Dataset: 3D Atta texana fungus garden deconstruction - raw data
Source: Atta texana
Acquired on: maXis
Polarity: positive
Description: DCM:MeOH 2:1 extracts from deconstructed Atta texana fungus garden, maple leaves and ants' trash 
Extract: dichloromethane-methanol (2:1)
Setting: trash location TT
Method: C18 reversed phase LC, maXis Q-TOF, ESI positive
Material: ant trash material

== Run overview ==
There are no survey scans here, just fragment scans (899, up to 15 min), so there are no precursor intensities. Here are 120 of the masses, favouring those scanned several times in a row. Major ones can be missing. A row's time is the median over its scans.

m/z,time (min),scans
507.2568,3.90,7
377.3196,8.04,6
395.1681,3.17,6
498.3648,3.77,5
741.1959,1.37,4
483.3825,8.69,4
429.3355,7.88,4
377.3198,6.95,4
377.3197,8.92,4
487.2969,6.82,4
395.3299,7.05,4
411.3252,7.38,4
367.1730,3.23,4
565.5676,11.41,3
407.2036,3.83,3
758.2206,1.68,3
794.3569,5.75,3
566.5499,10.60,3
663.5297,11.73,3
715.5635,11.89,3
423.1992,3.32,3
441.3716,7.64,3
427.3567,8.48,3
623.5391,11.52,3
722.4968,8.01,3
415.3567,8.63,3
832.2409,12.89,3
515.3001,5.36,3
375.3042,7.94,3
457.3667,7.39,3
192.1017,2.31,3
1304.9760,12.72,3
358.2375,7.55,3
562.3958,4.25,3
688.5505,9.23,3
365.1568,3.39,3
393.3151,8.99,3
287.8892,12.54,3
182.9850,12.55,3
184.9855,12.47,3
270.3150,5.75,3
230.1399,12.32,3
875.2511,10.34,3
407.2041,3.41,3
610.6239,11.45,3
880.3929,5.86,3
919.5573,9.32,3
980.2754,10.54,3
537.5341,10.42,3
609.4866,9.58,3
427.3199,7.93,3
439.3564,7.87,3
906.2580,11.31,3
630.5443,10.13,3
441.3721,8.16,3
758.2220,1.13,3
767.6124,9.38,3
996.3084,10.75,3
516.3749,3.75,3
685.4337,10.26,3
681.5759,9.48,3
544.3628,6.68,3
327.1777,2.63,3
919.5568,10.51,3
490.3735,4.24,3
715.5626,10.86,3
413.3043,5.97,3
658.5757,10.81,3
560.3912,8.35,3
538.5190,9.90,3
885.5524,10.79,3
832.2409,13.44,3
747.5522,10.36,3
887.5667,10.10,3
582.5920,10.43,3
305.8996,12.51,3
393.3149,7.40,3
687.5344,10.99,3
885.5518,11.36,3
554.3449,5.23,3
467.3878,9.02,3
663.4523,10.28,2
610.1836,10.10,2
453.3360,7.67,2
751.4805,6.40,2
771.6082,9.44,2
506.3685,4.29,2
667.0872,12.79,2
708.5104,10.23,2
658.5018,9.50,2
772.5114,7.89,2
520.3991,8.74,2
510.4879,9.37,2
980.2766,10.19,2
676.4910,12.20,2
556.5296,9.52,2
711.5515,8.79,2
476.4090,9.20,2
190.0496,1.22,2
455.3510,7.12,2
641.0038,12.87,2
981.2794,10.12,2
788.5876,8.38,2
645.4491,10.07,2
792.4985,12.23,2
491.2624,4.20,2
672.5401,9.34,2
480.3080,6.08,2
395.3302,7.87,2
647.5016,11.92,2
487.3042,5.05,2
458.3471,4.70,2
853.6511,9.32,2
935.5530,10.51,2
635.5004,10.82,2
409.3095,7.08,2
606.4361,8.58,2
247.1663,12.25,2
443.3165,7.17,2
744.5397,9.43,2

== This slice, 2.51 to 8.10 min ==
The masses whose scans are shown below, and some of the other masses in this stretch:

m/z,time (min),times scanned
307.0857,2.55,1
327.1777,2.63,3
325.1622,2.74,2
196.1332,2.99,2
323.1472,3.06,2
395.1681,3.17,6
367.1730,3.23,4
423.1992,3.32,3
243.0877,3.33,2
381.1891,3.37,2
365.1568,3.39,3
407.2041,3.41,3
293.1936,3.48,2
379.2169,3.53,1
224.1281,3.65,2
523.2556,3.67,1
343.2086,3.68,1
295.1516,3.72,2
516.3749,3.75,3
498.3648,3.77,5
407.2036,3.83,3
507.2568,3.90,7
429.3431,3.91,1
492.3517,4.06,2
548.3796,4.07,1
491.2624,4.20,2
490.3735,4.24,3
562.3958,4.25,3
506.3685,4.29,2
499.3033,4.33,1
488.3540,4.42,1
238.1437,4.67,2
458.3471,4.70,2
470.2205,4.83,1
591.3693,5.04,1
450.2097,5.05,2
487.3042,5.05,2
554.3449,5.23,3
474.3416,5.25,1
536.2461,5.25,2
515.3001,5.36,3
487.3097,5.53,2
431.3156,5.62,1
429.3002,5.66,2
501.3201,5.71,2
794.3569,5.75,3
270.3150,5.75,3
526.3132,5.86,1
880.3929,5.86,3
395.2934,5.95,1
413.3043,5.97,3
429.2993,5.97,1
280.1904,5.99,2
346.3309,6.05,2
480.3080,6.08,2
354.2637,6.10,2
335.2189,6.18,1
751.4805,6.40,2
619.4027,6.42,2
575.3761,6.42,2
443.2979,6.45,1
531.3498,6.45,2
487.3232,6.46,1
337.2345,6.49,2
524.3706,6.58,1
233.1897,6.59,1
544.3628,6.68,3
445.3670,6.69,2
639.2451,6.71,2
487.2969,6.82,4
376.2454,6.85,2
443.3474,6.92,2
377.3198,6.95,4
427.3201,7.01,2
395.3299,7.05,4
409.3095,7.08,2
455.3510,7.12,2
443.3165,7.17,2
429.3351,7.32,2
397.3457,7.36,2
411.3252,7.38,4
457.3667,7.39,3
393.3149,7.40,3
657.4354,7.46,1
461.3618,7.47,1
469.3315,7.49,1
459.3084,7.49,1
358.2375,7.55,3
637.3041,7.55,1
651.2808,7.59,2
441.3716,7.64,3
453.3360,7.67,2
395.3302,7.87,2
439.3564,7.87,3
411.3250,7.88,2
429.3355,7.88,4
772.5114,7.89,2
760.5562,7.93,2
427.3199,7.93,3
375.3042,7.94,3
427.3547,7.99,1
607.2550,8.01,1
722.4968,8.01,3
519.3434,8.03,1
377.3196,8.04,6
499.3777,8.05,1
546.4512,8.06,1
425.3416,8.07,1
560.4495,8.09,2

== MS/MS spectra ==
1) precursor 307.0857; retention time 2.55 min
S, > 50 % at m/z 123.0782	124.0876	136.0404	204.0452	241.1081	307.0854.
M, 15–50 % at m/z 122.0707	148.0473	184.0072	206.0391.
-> C13H15N4O3S+; most likely C13H14N4O3S as [M+H]+. No structure assigned. Estimated probability 0.96.
Possible structures for C13H14N4O3S [M+H]+ (probability): 0.18 formylsulfamethin, Cc1cc(NS(=O)(=O)c2ccc(NC=O)cc2)nc(C)n1; 0.10 C=Nc1ccc(S(=O)(=O)Nc2nc(C)cc(C)n2)cc1O (in silico); 0.06 Cc1cc(C)nc(NS(=O)(=O)c2ccc(NC=O)cc2)n1; 0.04 4-[(4,6-dimethylpyrimidin-2-yl)sulfamoyl]benzamide, Cc1cc(C)nc(NS(=O)(=O)c2ccc(C(N)=O)cc2)n1; 0.62 none of these
Assigned peaks: 122.0707: C6H8N3+; 123.0782: C6H9N3+•; 124.0876: C6H10N3+; 204.0452: C9H8N4S+•; 241.1081: C13H13N4O+; 307.0854: C13H15N4O3S+ (precursor)

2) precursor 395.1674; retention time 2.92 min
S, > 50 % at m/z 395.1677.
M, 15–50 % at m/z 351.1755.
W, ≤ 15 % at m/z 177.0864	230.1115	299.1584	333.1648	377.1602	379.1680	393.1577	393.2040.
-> Ion formula probably C18H28NaO8+.

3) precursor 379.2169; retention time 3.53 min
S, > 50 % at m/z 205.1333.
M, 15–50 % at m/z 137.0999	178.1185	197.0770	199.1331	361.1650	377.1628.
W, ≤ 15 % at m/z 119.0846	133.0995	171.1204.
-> Small ions: 119.0846 C9H11+.

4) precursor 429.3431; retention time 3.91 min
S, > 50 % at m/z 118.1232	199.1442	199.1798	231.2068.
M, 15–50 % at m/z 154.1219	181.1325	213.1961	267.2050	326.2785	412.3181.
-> C22H45N4O4+; most likely C22H44N4O4 as [M+H]+. No structure assigned. Estimated probability 0.97.
Assigned peaks: 118.1232: C6H16NO+; 154.1219: C9H16NO+; 181.1325: C10H17N2O+; 199.1442: C10H19N2O2+; 199.1798: C11H23N2O+; 213.1961: C12H25N2O+; 231.2068: C12H27N2O2+; 326.2785: C18H36N3O2+; 412.3181: C22H42N3O4+

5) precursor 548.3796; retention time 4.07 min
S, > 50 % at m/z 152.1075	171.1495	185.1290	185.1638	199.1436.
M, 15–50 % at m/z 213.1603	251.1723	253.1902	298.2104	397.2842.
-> Small ions: 171.1495 C9H19N2O+, 152.1075 C9H14NO+.

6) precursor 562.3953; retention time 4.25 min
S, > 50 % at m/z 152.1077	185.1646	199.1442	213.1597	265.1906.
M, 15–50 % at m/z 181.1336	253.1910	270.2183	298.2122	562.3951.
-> C30H52N5O5+; most likely C30H51N5O5 as [M+H]+. No structure assigned. Estimated probability 0.94.
Assigned peaks: 152.1077: C9H14NO+; 181.1336: C10H17N2O+; 185.1646: C10H21N2O+; 199.1442: C10H19N2O2+; 213.1597: C11H21N2O2+; 253.1910: C14H25N2O2+; 265.1906: C15H25N2O2+; 270.2183: C14H28N3O2+; 298.2122: C15H28N3O3+; 562.3951: C30H52N5O5+ (precursor)

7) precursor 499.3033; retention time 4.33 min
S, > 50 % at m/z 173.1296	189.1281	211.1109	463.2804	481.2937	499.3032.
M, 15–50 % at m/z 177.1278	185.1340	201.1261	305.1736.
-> Ion formula probably C30H43O6+. A better scan would help confirm this.

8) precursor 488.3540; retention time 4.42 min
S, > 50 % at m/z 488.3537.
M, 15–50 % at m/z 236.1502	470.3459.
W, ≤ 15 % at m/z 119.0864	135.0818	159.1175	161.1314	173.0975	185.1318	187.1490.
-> Small ions: 159.1175 C12H15+.

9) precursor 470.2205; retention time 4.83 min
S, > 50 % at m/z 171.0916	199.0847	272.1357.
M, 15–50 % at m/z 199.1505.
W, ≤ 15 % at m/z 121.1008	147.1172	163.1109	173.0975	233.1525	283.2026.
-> Ion formula probably C27H28N5O3+. A better scan would help confirm this. Estimated probability 0.83.
Possible structures for C27H29N5O4 [M+H-H2O]+ (probability): 0.21 CC(C)CC1NC(=O)C(CC2(O)c3ccccc3N3C(=O)C(C)NC32)n2c1nc1ccccc1c2=O; 0.79 none of these
Assigned peaks: 121.1008: C9H13+; 147.1172: C11H15+; 163.1109: C11H15O+; 171.0916: C11H11N2+; 199.0847: C10H9N5+•; 233.1525: C15H21O2+

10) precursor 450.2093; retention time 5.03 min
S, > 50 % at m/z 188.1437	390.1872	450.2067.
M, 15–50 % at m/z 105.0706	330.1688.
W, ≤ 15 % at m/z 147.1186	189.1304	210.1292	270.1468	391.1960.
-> Precursor loses C2H4O2 to 390.1872, C6H12O6 to 270.1468. Small ions: 105.0706 C8H9+.

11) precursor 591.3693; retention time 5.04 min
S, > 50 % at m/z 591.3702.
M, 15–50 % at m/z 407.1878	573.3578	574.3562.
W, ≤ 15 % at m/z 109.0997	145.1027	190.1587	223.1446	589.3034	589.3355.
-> Precursor loses H2O to 573.3578.

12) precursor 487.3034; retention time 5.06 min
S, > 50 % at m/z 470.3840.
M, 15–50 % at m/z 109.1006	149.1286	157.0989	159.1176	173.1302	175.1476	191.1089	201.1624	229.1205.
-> Ion formula probably C29H43O6+. A better scan would help confirm this.

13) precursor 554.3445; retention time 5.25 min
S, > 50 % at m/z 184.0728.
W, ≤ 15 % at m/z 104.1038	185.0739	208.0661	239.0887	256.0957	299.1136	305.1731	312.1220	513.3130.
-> Ion formula probably C26H53NO9P+. Estimated probability 0.60. Class: Glycerophospholipids.
Possible structures for C26H52NO9P [M+H]+ (probability): 0.29 CC(=O)OC(COCCCCCCCCCCCCCCCC(=O)O)COP(=O)([O-])OCC[N+](C)(C)C; 0.71 none of these
Assigned peaks: 184.0728: C5H15NO4P+; 256.0957: C15H14NO3+; 312.1220: C11H23NO7P+

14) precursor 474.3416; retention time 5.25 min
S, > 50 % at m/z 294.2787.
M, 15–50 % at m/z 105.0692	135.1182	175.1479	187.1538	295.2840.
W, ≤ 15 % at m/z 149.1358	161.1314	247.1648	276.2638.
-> Ion formula probably C25H48NO7+. Estimated probability 0.62.
Assigned peaks: 105.0692: C8H9+; 161.1314: C12H17+; 175.1479: C13H19+; 294.2787: C19H36NO+

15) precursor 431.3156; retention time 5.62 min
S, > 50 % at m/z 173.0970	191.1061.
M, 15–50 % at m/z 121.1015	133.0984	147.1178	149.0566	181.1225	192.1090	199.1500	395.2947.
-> Ion formula probably C27H43O4+.

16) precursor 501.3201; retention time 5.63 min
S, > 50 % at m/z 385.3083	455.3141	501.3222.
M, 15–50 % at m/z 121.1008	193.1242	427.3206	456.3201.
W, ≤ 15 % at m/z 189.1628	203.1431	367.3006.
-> C30H45O6+; most likely C30H44O6 as [M+H]+. No structure assigned. Estimated probability 0.94.
Assigned peaks: 121.1008: C9H13+; 189.1628: C14H21+; 203.1431: C14H19O+; 367.3006: C26H39O+; 385.3083: C26H41O2+; 427.3206: C28H43O3+; 455.3141: C29H43O4+; 501.3222: C30H45O6+ (precursor)

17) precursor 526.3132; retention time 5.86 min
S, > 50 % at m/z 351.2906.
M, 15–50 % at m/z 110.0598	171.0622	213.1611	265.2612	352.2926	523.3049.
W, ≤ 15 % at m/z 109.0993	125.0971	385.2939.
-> Precursor loses C2H8NO4P to 385.2939.

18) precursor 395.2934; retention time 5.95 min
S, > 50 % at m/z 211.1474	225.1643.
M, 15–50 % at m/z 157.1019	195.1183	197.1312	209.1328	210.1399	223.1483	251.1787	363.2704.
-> Composition C27H39O2+; not identified further. Another ion of the same compound would help confirm this. Estimated probability 0.95.
Assigned peaks: 157.1019: C12H13+; 209.1328: C16H17+; 210.1399: C16H18+•; 211.1474: C16H19+; 223.1483: C17H19+; 225.1643: C17H21+; 251.1787: C19H23+

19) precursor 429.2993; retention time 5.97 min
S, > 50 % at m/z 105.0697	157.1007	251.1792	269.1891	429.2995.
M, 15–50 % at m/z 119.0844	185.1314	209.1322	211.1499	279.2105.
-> Composition C27H41O4+; not identified further. Estimated probability 1.00.
Assigned peaks: 105.0697: C8H9+; 119.0844: C9H11+; 157.1007: C12H13+; 185.1314: C14H17+; 209.1322: C16H17+; 251.1792: C19H23+; 269.1891: C19H25O+; 279.2105: C21H27+; 429.2995: C27H41O4+ (precursor)

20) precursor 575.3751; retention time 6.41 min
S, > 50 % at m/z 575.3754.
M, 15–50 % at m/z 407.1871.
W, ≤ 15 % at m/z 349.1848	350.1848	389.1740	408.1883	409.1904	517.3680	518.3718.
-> C28H56NaO10+; most likely C28H56O10 as [M+Na]+. No structure assigned. Estimated probability 0.99.
Possible structures for C28H56O10 [M+Na]+ (probability): 0.45 CCCCCCCCCCCCOCCOCCOCCOCCOCCOCCOCCOCC(=O)O; 0.05 CCCCCCCCCCCCOC(=O)COCCOCCOCCOCCOCCOCCOCCO (in silico); 0.50 none of these
Assigned peaks: 349.1848: C16H29O8+; 407.1871: C16H32NaO10+; 517.3680: C26H54NaO8+; 575.3754: C28H56NaO10+ (precursor)

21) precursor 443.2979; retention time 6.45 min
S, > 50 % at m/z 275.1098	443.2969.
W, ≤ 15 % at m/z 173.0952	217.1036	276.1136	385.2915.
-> C22H44NaO7+; most likely C22H44O7 as [M+Na]+. No structure assigned. Estimated probability 0.98.
Assigned peaks: 217.1036: C8H18NaO5+; 275.1098: C10H20NaO7+; 385.2915: C20H42NaO5+; 443.2969: C22H44NaO7+ (precursor)

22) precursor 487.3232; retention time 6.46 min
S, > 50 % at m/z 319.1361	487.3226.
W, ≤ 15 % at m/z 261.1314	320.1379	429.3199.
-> C24H48NaO8+; most likely C24H48O8 as [M+Na]+. No structure assigned. Estimated probability 0.96.
Possible structures for C24H48O8 [M+Na]+ (probability): 0.12 3,6,9,12,15,18-Hexaoxatriacontanoic acid, CCCCCCCCCCCCOCCOCCOCCOCCOCCOCC(=O)O; 0.05 CCCCCCCCCCCCOC(=O)COCCOCCOCCOCCOCCO (in silico); 0.83 none of these
Assigned peaks: 261.1314: C10H22NaO6+; 319.1361: C12H24NaO8+; 487.3226: C24H48NaO8+ (precursor)

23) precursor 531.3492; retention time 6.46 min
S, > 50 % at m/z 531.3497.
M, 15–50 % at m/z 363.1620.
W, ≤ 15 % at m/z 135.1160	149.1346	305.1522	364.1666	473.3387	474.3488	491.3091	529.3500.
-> C26H52NaO9+; most likely C26H52O9 as [M+Na]+. No structure assigned. A better scan would help confirm this. Estimated probability 0.92.
Assigned peaks: 135.1160: C10H15+; 363.1620: C14H28NaO9+; 531.3497: C26H52NaO9+ (precursor)

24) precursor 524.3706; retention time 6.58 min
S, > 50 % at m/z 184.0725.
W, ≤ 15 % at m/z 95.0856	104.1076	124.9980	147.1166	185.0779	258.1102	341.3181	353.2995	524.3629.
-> Level 3: LPC 18:0 | C26H54NO7P | [M+H]+.
Assigned peaks: 95.0856: C7H11+; 104.1076: C5H14NO+; 147.1166: C11H15+; 184.0725: C5H15NO4P+; 258.1102: C8H21NO6P+

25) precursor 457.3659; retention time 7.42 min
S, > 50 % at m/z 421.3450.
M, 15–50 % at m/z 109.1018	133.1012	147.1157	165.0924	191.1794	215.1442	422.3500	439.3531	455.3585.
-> Composition C30H49O3+; not identified further. A better scan would help confirm this.

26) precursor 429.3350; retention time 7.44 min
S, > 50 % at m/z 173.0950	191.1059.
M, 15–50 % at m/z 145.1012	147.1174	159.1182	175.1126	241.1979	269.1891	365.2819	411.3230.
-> C28H45O3+; most likely C28H44O3 as [M+H]+. No structure assigned. Estimated probability 0.73.
Possible structures for C28H44O3 [M+H]+ (probability): 0.24 Ergosterol peroxide, CC(C)C(C)C=CC(C)C1CCC2C1(C)CCC1C23C=CC2(CC(O)CCC12C)OO3; 0.22 3beta,5alpha-dihydroxyergosta-7,22-dien-6-one, CC(C)C(C)C=CC(C)C1CCC2C3=CC(=O)C4(O)CC(O)CCC4(C)C3CCC21C; 0.07 Ananstrep C, CC(C)C(C)C=CC(C)C1CCC2C3=C(CCC21C)C1(C)CCC(O)CC12OC2C3O; 0.47 none of these
Assigned peaks: 145.1012: C11H13+; 147.1174: C11H15+; 173.0950: C12H13O+; 191.1059: C12H15O2+; 269.1891: C19H25O+; 365.2819: C26H37O+

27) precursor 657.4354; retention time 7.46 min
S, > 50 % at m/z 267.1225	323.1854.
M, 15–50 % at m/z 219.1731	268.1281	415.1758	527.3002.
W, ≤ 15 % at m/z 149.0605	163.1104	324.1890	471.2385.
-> [M+H]+ of C39H60O8; best candidate, uncertain: CC(C)(C)c1cc(CCC(=O)OCC(CO)(CO)COC(=O)CCc2cc(C(C)(C)C)c(O)c(C(C)(C)C)c2)cc(C(C)(C)C)c1O. Estimated probability 0.63. Class: Benzene and substituted derivatives.
Possible structures for C39H60O8 [M+H]+ (probability): 0.63 CC(C)(C)c1cc(CCC(=O)OCC(CO)(CO)COC(=O)CCc2cc(C(C)(C)C)c(O)c(C(C)(C)C)c2)cc(C(C)(C)C)c1O; 0.07 CC(C)(C)c1cc(CCC(=O)OCC(C)(COC(=O)CCc2cc(C(C)(C)C)c(O)c(C(C)(C)C)c2)C(O)O)cc(C(C)(C)C)c1O; 0.30 none of these
Assigned peaks: 149.0605: C9H9O2+; 219.1731: C15H23O+; 267.1225: C14H19O5+; 323.1854: C18H27O5+; 415.1758: C23H27O7+; 471.2385: C27H35O7+; 527.3002: C31H43O7+

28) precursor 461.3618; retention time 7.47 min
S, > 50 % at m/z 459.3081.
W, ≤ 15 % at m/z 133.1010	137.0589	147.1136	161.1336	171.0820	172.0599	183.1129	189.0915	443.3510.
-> Ion formula probably C29H49O4+. Much of the strong signal is not assigned to this ion.

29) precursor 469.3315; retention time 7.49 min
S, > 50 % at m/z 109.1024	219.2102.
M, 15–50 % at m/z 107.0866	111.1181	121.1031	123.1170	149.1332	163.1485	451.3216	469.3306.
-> Composition C30H45O4+; not identified further.

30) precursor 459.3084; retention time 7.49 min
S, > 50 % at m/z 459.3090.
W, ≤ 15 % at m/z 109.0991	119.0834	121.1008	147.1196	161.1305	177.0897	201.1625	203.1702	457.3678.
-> Ion formula probably C28H43O5+. A better scan would help confirm this.

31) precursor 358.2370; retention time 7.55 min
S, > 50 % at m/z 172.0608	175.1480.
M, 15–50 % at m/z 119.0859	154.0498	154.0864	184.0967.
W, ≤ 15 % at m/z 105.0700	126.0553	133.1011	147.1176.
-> C22H32NO3+; most likely C22H31NO3 as [M+H]+. No structure assigned. Estimated probability 0.97.
Possible structures for C22H31NO3 [M+H]+ (probability): 0.21 CC=CC1C=CC2CC(C)CCC2C1(C)C(O)=C1C(=O)C(C)N(C)C1=O (in silico); 0.79 none of these
Assigned peaks: 105.0700: C8H9+; 119.0859: C9H11+; 126.0553: C6H8NO2+; 133.1011: C10H13+; 147.1176: C11H15+; 154.0498: C7H8NO3+; 154.0864: C8H12NO2+; 175.1480: C13H19+; 184.0967: C9H14NO3+

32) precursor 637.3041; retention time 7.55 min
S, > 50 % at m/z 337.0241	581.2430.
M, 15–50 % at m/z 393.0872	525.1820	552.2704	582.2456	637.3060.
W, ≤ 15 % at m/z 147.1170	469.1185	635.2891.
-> Ion formula probably C33H51O8P2+. Estimated probability 0.58.
Possible structures for C33H50O8P2 [M+H]+ (probability): 0.47 CC(C)(C)c1ccc(OP2(=O)OCC3(CO2)COP(=O)(Oc2ccc(C(C)(C)C)cc2C(C)(C)C)OC3)c(C(C)(C)C)c1; 0.53 none of these
Assigned peaks: 147.1170: C11H15+; 393.0872: C15H23O8P2+; 469.1185: C21H27O8P2+; 525.1820: C25H35O8P2+; 581.2430: C29H43O8P2+; 637.3060: C33H51O8P2+ (precursor)

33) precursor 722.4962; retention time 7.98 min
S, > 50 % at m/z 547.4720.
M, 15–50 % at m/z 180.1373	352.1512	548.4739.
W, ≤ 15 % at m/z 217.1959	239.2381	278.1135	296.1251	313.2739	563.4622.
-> Tentatively the lipid PS 31:0 (C37H72NO10P, [M+H]+). A better scan would help confirm this. Estimated probability 0.69.
Assigned peaks: 180.1373: C11H18NO+; 217.1959: C16H25+; 278.1135: C11H21NO5P+; 296.1251: C11H23NO6P+; 313.2739: C19H37O3+; 352.1512: C14H27NO7P+; 547.4720: C35H63O4+

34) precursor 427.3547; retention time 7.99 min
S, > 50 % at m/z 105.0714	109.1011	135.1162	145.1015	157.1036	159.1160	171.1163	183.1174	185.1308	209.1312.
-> Ion formula probably C29H47O2+. A better scan would help confirm this. Estimated probability 0.83.
Possible structures for C29H46O2 [M+H]+ (probability): 0.06 CC(=O)OC1CCC2(C)C(=CCC3C2CCC2(C)C(C(C)C=CCC(C)C)CCC32)C1; 0.05 7-Oxostigmasterol, CCC(C=CC(C)C1CCC2C3C(=O)C=C4CC(O)CCC4(C)C3CCC12C)C(C)C; 0.89 none of these
Assigned peaks: 109.1011: C8H13+; 135.1162: C10H15+; 145.1015: C11H13+; 159.1160: C12H15+; 171.1163: C13H15+; 183.1174: C14H15+

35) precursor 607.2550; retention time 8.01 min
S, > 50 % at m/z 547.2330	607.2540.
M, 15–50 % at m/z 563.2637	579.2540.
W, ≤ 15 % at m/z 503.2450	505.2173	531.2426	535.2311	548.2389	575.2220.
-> Ion formula probably C35H35N4O6+. Estimated probability 0.62.
Assigned peaks: 535.2311: C32H31N4O4+; 547.2330: C33H31N4O4+; 563.2637: C34H35N4O4+; 607.2540: C35H35N4O6+ (precursor)

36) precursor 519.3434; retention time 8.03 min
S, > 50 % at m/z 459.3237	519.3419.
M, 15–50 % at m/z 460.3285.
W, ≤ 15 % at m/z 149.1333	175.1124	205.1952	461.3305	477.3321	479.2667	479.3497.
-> Ion formula probably C32H48NaO4+. Another ion of the same compound would help confirm this. Estimated probability 0.85.
Assigned peaks: 149.1333: C11H17+; 205.1952: C15H25+; 459.3237: C30H44NaO2+; 477.3321: C30H46NaO3+; 519.3419: C32H48NaO4+ (precursor)

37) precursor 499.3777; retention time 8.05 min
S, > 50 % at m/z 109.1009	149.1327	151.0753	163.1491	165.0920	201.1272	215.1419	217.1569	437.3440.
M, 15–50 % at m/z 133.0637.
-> Composition C32H51O4+; not identified further. Estimated probability 1.00.
Assigned peaks: 109.1009: C8H13+; 133.0637: C9H9O+; 149.1327: C11H17+; 151.0753: C9H11O2+; 201.1272: C14H17O+; 215.1419: C15H19O+

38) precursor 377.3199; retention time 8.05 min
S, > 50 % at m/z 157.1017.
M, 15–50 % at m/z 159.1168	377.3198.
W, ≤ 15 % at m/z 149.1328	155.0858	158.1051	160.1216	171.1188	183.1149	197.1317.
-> Ion formula probably C28H41+. Estimated probability 0.75.
Assigned peaks: 149.1328: C11H17+; 155.0858: C12H11+; 157.1017: C12H13+; 159.1168: C12H15+; 197.1317: C15H17+; 377.3198: C28H41+ (precursor)

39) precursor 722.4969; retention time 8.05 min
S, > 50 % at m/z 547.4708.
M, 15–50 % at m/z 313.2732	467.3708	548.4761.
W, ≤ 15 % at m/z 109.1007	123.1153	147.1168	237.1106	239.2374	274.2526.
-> Tentatively the lipid PS 31:0 (C37H72NO10P, [M+H]+). A better scan would help confirm this. Estimated probability 0.69.
Assigned peaks: 109.1007: C8H13+; 147.1168: C11H15+; 239.2374: C16H31O+; 274.2526: C19H32N+; 313.2732: C19H37O3+; 467.3708: C28H51O5+; 547.4708: C35H63O4+

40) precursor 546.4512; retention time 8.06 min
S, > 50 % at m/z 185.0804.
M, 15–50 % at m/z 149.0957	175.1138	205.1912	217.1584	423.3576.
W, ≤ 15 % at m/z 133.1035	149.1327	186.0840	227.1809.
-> Ion formula probably C34H60NO4+. Estimated probability 0.84.
Assigned peaks: 149.0957: C10H13O+; 149.1327: C11H17+; 185.0804: C9H13O4+; 217.1584: C15H21O+

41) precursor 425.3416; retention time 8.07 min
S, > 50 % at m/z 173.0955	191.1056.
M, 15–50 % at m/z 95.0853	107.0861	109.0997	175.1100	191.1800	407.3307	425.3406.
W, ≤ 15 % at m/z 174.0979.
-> C29H45O2+; most likely C29H44O2 as [M+H]+. No structure assigned. Estimated probability 0.85. Class: Steroids and steroid derivatives.
Assigned peaks: 95.0853: C7H11+; 107.0861: C8H11+; 173.0955: C12H13O+; 191.1056: C12H15O2+; 191.1800: C14H23+; 407.3307: C29H43O+; 425.3406: C29H45O2+ (precursor)

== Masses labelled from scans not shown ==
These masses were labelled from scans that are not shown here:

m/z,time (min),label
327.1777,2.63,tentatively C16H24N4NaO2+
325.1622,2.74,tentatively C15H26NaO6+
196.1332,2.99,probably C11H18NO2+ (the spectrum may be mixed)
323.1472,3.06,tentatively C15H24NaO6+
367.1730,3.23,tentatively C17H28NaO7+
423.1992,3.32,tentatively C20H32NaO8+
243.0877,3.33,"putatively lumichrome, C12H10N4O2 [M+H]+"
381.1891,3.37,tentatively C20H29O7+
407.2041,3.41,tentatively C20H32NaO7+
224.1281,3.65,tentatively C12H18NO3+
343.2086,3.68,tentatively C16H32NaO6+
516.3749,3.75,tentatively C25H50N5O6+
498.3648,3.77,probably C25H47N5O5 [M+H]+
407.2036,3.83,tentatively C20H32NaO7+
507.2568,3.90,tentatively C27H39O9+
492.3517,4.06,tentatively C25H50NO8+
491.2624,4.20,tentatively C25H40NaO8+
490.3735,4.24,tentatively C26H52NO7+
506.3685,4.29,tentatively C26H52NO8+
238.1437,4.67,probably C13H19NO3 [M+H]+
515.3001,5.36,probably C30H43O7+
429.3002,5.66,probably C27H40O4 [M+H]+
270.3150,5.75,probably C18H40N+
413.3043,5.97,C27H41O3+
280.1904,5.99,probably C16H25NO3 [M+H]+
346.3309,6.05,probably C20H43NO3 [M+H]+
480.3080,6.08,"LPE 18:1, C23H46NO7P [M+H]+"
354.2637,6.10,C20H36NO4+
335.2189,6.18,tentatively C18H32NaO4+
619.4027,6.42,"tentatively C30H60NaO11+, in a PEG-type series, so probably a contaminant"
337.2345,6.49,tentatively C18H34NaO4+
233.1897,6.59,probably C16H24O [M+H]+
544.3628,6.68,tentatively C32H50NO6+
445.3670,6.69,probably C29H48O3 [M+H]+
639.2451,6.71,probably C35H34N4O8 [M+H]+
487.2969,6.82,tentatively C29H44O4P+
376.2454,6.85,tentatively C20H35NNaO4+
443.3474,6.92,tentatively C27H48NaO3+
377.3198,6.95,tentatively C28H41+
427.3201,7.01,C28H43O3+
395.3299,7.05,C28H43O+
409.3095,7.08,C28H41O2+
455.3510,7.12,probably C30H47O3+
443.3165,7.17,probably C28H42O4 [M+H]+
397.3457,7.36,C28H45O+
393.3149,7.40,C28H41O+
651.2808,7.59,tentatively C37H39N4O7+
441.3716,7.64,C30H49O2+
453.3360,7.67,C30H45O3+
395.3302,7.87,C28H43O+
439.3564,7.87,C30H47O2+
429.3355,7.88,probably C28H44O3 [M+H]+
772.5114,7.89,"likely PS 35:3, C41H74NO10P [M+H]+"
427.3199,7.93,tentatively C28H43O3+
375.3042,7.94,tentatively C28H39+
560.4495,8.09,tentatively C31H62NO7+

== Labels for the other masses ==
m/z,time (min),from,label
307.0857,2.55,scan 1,probably C13H14N4O3S [M+H]+
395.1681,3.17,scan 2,tentatively C18H28NaO8+
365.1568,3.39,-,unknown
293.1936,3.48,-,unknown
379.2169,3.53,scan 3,unknown
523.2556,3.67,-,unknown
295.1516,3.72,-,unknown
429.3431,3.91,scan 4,probably C22H44N4O4 [M+H]+
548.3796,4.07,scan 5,unknown
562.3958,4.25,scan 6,probably C30H51N5O5 [M+H]+
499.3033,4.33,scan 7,tentatively C30H43O6+
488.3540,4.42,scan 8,unknown
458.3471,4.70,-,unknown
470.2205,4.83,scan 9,tentatively C27H28N5O3+
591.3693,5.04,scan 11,unknown
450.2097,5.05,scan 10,unknown
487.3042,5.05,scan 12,tentatively C29H43O6+
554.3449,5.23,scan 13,tentatively C26H53NO9P+
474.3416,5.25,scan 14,tentatively C25H48NO7+
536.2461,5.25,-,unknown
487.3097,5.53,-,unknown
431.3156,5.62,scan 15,tentatively C27H43O4+
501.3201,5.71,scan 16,probably C30H44O6 [M+H]+
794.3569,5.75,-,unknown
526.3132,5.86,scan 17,unknown
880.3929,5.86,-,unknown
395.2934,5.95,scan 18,probably C27H39O2+
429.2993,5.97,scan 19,C27H41O4+
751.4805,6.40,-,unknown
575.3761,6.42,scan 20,"probably C28H56O10 [M+Na]+, in a PEG-type series, so probably a contaminant"
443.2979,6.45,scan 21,"probably C22H44O7 [M+Na]+, in a PEG-type series, so probably a contaminant"
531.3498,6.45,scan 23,"probably C26H52O9 [M+Na]+, in a PEG-type series, so probably a contaminant"
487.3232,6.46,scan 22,"probably C24H48O8 [M+Na]+, in a PEG-type series, so probably a contaminant"
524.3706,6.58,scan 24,"LPC 18:0, C26H54NO7P [M+H]+"
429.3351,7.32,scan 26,probably C28H44O3 [M+H]+
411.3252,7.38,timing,probably [M+H-H2O]+ of the molecule that gives 429.3351 (C28H44O3)
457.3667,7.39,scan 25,probably C30H49O3+
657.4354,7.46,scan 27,"tentatively CC(C)(C)c1cc(CCC(=O)OCC(CO)(CO)COC(=O)CCc2cc(C(C)(C)C)c(O)c(C(C)(C)C)c2)cc(C(C)(C)C)c1O, C39H60O8 [M+H]+, usually a lab contaminant"
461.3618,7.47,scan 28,tentatively C29H49O4+ (the spectrum may be mixed)
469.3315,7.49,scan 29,probably C30H45O4+
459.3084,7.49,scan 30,tentatively C28H43O5+
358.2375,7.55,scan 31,probably C22H31NO3 [M+H]+
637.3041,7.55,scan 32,tentatively C33H51O8P2+
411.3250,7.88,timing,probably [M+H-H2O]+ of the molecule that gives 429.3355 (C28H44O3)
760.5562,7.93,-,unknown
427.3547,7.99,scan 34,tentatively C29H47O2+
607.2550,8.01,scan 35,tentatively C35H35N4O6+
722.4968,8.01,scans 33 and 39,"tentatively PS 31:0, C37H72NO10P [M+H]+"
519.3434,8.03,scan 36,tentatively C32H48NaO4+
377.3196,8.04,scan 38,tentatively C28H41+
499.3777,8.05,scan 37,C32H51O4+
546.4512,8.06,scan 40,tentatively C34H60NO4+
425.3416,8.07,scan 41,probably C29H44O2 [M+H]+

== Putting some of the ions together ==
- At 7.32 min, 2 masses probably come from one molecule, C28H44O3: 429.3351 [M+H]+ and 411.3252 [M+H-H2O]+.
- At 7.88 min, 2 masses probably come from one molecule, C28H44O3: 429.3355 [M+H]+ and 411.3250 [M+H-H2O]+.